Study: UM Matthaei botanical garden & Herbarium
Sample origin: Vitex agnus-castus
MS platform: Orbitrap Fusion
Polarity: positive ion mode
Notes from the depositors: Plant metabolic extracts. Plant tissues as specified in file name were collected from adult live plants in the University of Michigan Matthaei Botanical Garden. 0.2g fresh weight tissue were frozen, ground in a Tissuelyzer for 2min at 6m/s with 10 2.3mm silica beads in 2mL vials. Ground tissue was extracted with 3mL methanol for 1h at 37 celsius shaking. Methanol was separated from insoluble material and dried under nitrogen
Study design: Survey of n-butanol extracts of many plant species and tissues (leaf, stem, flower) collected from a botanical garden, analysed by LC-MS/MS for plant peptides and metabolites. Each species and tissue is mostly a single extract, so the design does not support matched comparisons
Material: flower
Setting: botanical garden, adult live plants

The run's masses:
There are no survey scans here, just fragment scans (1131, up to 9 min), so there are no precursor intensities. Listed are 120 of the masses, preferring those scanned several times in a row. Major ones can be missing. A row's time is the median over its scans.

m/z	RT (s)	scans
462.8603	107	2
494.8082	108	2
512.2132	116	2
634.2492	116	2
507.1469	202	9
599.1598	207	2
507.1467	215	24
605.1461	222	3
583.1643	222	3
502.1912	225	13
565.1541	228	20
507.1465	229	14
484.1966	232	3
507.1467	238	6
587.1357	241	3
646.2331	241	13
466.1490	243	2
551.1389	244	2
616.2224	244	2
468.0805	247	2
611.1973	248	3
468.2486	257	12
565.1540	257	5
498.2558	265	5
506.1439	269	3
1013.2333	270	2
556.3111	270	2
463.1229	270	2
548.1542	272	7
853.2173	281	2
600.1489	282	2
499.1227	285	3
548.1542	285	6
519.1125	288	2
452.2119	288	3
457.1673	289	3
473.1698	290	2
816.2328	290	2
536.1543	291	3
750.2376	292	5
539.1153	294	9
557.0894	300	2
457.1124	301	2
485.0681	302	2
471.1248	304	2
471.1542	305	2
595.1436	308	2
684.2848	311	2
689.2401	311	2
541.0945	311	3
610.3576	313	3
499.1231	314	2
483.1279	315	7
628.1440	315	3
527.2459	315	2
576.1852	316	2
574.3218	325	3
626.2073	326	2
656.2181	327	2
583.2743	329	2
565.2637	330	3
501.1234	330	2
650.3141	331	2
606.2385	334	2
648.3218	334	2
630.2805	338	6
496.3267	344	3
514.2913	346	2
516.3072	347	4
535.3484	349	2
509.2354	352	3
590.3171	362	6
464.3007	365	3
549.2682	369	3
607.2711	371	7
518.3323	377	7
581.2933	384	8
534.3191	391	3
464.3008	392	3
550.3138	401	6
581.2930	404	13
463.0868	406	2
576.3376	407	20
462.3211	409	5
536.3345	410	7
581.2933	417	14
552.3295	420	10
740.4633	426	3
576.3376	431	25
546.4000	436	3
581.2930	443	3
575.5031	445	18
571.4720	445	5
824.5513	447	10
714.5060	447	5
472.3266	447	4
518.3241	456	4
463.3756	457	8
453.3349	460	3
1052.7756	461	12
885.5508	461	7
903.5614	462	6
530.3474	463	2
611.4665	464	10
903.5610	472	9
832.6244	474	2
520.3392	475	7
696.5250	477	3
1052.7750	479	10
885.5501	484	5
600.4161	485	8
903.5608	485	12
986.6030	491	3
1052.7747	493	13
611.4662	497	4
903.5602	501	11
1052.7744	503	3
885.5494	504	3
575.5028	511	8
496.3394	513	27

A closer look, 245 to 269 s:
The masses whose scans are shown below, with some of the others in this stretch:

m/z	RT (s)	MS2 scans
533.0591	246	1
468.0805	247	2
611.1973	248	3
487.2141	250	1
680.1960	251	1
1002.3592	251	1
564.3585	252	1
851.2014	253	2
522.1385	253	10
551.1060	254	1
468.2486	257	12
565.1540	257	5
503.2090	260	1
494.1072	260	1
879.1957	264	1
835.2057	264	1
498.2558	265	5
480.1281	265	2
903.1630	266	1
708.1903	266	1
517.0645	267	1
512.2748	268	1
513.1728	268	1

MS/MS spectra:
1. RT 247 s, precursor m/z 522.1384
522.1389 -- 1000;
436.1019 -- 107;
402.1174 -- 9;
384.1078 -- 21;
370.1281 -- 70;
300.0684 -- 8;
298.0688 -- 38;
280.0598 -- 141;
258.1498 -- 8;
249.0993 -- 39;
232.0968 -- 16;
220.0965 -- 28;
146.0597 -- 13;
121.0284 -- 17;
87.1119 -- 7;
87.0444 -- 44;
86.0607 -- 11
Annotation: Candidate ion formulas, none certain: C27H24NO10+ 0.39. By mass alone: 87.0444 C4H7O2+, 86.0607 C4H8NO+.

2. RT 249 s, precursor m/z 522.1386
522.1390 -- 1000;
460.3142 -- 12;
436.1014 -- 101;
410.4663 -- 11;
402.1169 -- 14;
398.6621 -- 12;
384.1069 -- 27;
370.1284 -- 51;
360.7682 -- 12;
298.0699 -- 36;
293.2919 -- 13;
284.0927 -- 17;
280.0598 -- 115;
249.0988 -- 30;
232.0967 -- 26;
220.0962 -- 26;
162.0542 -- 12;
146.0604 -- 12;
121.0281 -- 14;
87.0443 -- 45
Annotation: Candidate ion formulas, none certain: C27H24NO10+ 0.39. By mass alone: 87.0443 C4H7O2+.

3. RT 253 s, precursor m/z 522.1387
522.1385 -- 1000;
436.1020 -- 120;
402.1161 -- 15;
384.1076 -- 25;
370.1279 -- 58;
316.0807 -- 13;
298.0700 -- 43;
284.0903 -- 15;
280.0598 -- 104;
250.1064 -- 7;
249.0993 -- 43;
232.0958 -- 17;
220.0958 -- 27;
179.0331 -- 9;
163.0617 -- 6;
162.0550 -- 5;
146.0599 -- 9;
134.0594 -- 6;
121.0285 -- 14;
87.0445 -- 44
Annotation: Candidate ion formulas, none certain: C27H24NO10+ 0.59. If C27H24NO10+: assigned ions: 436.1020 C23H18NO8+, 384.1076 C20H18NO7+, 370.1279 C20H20NO6+, 316.0807 C16H14NO6+, 298.0700 C16H12NO5+, 280.0598 C16H10NO4+, 250.1064 C13H16NO4+, 232.0958 C13H14NO3+, 220.0958 C12H14NO3+, 179.0331 C9H7O4+, 162.0550 C9H8NO2+, 146.0599 C9H8NO+, 134.0594 C8H8NO+, 121.0285 C7H5O2+, 87.0445 C4H7O2+.

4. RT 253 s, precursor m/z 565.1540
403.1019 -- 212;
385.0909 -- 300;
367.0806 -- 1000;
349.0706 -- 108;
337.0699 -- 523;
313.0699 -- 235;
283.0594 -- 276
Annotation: Tentatively O=c1cc(-c2ccc(O)cc2)oc2cc(OC3OC(CO)C(O)C(O)C3O)c(C3OCC(O)C(O)C3O)c(O)c12 or a related isomer (C26H28O14, [M+H]+). Estimated probability 0.52. Likely class: Flavonoids.
Fragment ions: 403.1019: C20H19O9+ | 385.0909: C20H17O8+ | 367.0806: C20H15O7+ | 337.0699: C19H13O6+ | 313.0699: C17H13O6+ | 283.0594: C16H11O5+

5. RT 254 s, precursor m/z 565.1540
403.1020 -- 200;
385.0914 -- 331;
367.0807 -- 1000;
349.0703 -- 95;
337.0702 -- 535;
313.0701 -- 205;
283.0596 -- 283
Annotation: Tentatively O=c1cc(-c2ccc(O)cc2)oc2cc(OC3OC(CO)C(O)C(O)C3O)c(C3OCC(O)C(O)C3O)c(O)c12 or a related isomer (C26H28O14, [M+H]+). Estimated probability 0.52. Likely class: Flavonoids.
Fragment ions: 403.1020: C20H19O9+ | 385.0914: C20H17O8+ | 367.0807: C20H15O7+ | 337.0702: C19H13O6+ | 313.0701: C17H13O6+ | 283.0596: C16H11O5+

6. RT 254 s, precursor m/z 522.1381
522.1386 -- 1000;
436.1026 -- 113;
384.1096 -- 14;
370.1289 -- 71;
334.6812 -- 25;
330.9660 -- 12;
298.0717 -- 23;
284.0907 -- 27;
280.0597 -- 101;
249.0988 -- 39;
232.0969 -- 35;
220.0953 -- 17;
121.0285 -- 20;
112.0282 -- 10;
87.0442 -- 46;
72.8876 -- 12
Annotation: Candidate ion formulas, none certain: C25H25NNaO10+ 0.20; C27H24NO10+ 0.12. By mass alone: 87.0442 C4H7O2+.

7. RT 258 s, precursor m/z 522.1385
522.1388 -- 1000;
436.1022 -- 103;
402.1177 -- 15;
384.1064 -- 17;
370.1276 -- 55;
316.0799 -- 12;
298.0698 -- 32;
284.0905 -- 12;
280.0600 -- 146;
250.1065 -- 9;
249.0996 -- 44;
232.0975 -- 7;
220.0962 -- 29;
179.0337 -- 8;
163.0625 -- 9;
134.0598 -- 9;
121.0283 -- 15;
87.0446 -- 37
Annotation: Candidate ion formulas, none certain: C27H24NO10+ 0.41; C20H29NO13P+ 0.10. By mass alone: 87.0446 C4H7O2+.

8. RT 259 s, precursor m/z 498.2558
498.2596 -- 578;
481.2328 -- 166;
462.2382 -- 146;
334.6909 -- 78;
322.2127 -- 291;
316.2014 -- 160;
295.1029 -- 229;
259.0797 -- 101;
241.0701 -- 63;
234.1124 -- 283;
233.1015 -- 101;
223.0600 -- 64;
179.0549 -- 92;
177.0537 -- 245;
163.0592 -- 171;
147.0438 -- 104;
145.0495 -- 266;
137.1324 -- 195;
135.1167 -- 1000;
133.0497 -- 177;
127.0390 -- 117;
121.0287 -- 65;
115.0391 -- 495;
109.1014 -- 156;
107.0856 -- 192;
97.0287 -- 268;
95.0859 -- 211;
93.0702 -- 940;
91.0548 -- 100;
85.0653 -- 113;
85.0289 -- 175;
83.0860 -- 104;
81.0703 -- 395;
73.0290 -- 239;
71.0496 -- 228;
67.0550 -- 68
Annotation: By mass alone: 137.1324 C10H17+, 135.1167 C10H15+, 127.0390 C6H7O3+, 115.0391 C5H7O3+, 109.1014 C8H13+, 107.0856 C8H11+, 97.0287 C5H5O2+, 95.0859 C7H11+, 93.0702 C7H9+, 91.0548 C7H7+, 85.0653 C5H9O+, 85.0289 C4H5O2+, 83.0860 C6H11+, 81.0703 C6H9+, 73.0290 C3H5O2+, 71.0496 C4H7O+, 67.0550 C5H7+.

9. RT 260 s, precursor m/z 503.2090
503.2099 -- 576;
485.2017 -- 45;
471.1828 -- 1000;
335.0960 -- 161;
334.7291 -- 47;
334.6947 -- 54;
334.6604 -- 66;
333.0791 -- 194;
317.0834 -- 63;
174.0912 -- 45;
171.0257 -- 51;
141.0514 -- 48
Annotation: Likely formula C21H36O12 ([M+Na]+, ion C21H36NaO12+). Estimated probability 0.97.
Fragment ions: 503.2099: precursor | 485.2017: C21H34NaO11+ | 471.1828: C20H32NaO11+ | 333.0791: C11H18NaO10+ | 317.0834: C11H18NaO9+ | 171.0257: C5H8NaO5+ | 141.0514: C5H10NaO3+

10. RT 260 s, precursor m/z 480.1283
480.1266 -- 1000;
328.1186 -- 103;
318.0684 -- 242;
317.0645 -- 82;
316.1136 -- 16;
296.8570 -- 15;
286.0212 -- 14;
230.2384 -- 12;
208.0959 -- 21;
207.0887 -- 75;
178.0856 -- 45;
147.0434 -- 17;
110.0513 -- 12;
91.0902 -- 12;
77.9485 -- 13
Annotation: Best ion formula, uncertain: C23H23NNaO9+. This ion alone may not settle the call. Estimated probability 0.56.
Fragment ions: 480.1266: precursor | 328.1186: C18H18NO5+ | 208.0959: C11H14NO3+ | 207.0887: C11H13NO3+• | 178.0856: C10H12NO2+ | 147.0434: C9H7O2+

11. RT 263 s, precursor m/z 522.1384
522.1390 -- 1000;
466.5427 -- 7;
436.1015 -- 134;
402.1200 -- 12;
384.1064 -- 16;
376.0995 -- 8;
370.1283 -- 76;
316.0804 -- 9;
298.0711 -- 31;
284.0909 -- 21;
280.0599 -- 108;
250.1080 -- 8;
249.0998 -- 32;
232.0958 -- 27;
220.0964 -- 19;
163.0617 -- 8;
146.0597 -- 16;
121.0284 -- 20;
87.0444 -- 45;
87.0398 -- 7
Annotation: Candidate ion formulas, none certain: C27H24NO10+ 0.46. By mass alone: 87.0444 C4H7O2+.

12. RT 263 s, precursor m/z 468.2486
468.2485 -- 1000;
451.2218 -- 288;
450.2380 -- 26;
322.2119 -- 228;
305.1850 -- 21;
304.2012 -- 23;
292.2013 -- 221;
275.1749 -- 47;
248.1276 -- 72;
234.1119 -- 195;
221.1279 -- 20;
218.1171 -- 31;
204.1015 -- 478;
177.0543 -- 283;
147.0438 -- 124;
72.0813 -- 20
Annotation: The ion is C26H34N3O5+. Estimated probability 1.00.
Fragment ions: 468.2485: precursor | 451.2218: C26H31N2O5+ | 450.2380: C26H32N3O4+ | 322.2119: C17H28N3O3+ | 305.1850: C17H25N2O3+ | 304.2012: C17H26N3O2+ | 292.2013: C16H26N3O2+ | 275.1749: C16H23N2O2+ | 248.1276: C14H18NO3+ | 234.1119: C13H16NO3+ | 221.1279: C12H17N2O2+ | 218.1171: C13H16NO2+ | 204.1015: C12H14NO2+ | 177.0543: C10H9O3+ | 147.0438: C9H7O2+ | 72.0813: C4H10N+

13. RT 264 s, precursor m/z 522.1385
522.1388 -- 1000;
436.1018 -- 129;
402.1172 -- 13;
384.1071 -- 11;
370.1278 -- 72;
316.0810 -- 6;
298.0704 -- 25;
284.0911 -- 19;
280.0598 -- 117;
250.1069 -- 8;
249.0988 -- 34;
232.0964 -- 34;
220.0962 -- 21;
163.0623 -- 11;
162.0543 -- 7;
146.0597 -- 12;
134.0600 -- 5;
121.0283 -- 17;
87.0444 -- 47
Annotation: Candidate ion formulas, none certain: C27H24NO10+ 0.41. By mass alone: 87.0444 C4H7O2+.

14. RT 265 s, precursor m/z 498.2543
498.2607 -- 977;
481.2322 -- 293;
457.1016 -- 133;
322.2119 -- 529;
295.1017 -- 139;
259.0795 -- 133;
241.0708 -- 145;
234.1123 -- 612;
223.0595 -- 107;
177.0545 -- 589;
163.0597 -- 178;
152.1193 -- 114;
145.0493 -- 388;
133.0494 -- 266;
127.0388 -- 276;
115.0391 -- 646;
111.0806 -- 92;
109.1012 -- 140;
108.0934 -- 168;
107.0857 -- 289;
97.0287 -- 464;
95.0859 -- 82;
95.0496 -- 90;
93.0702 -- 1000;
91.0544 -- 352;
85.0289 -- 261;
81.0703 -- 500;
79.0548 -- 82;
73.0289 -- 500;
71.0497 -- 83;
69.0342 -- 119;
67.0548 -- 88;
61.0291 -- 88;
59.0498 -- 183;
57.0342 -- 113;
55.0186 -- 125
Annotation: Candidate ion formulas, none certain: C21H40NO12+ 0.77. Top candidate: [M+NH4]+ of C21H36O12. If C21H40NO12+: assigned ions: 295.1017 C11H19O9+, 241.0708 C11H13O6+, 234.1123 C13H16NO3+, 223.0595 C11H11O5+, 177.0545 C10H9O3+, 163.0597 C6H11O5+, 145.0493 C6H9O4+, 133.0494 C5H9O4+, 127.0388 C6H7O3+, 115.0391 C5H7O3+, 111.0806 C7H11O+, 109.1012 C8H13+, 107.0857 C8H11+, 97.0287 C5H5O2+, 95.0859 C7H11+, 95.0496 C6H7O+, 93.0702 C7H9+, 91.0544 C7H7+, 85.0289 C4H5O2+, 81.0703 C6H9+, 79.0548 C6H7+, 73.0289 C3H5O2+, 71.0497 C4H7O+, 69.0342 C4H5O+, 67.0548 C5H7+, 61.0291 C2H5O2+, 59.0498 C3H7O+, 57.0342 C3H5O+, 55.0186 C3H3O+.

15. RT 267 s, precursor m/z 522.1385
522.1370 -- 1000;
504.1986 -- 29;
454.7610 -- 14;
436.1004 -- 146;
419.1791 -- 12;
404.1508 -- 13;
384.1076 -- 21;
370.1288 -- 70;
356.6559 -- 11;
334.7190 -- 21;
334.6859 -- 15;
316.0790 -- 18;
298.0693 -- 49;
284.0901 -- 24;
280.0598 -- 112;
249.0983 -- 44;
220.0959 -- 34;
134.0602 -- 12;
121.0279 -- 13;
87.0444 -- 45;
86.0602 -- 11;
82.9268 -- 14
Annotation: By mass alone: 87.0444 C4H7O2+, 86.0602 C4H8NO+.

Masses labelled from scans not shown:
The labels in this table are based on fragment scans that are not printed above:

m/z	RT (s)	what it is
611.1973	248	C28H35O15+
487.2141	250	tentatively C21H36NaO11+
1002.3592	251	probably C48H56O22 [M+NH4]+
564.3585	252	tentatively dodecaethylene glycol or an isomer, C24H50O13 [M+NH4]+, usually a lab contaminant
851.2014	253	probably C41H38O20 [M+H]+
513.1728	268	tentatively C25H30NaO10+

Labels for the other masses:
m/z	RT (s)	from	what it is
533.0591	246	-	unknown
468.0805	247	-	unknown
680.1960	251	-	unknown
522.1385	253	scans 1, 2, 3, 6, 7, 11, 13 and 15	unknown
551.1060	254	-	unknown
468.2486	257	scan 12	C26H34N3O5+
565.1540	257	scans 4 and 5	tentatively O=c1cc(-c2ccc(O)cc2)oc2cc(OC3OC(CO)C(O)C(O)C3O)c(C3OCC(O)C(O)C3O)c(O)c12 or an isomer, C26H28O14 [M+H]+
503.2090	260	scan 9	probably C21H36O12 [M+Na]+
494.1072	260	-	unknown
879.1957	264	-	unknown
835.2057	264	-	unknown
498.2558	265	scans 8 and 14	unknown
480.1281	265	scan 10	tentatively C23H23NNaO9+
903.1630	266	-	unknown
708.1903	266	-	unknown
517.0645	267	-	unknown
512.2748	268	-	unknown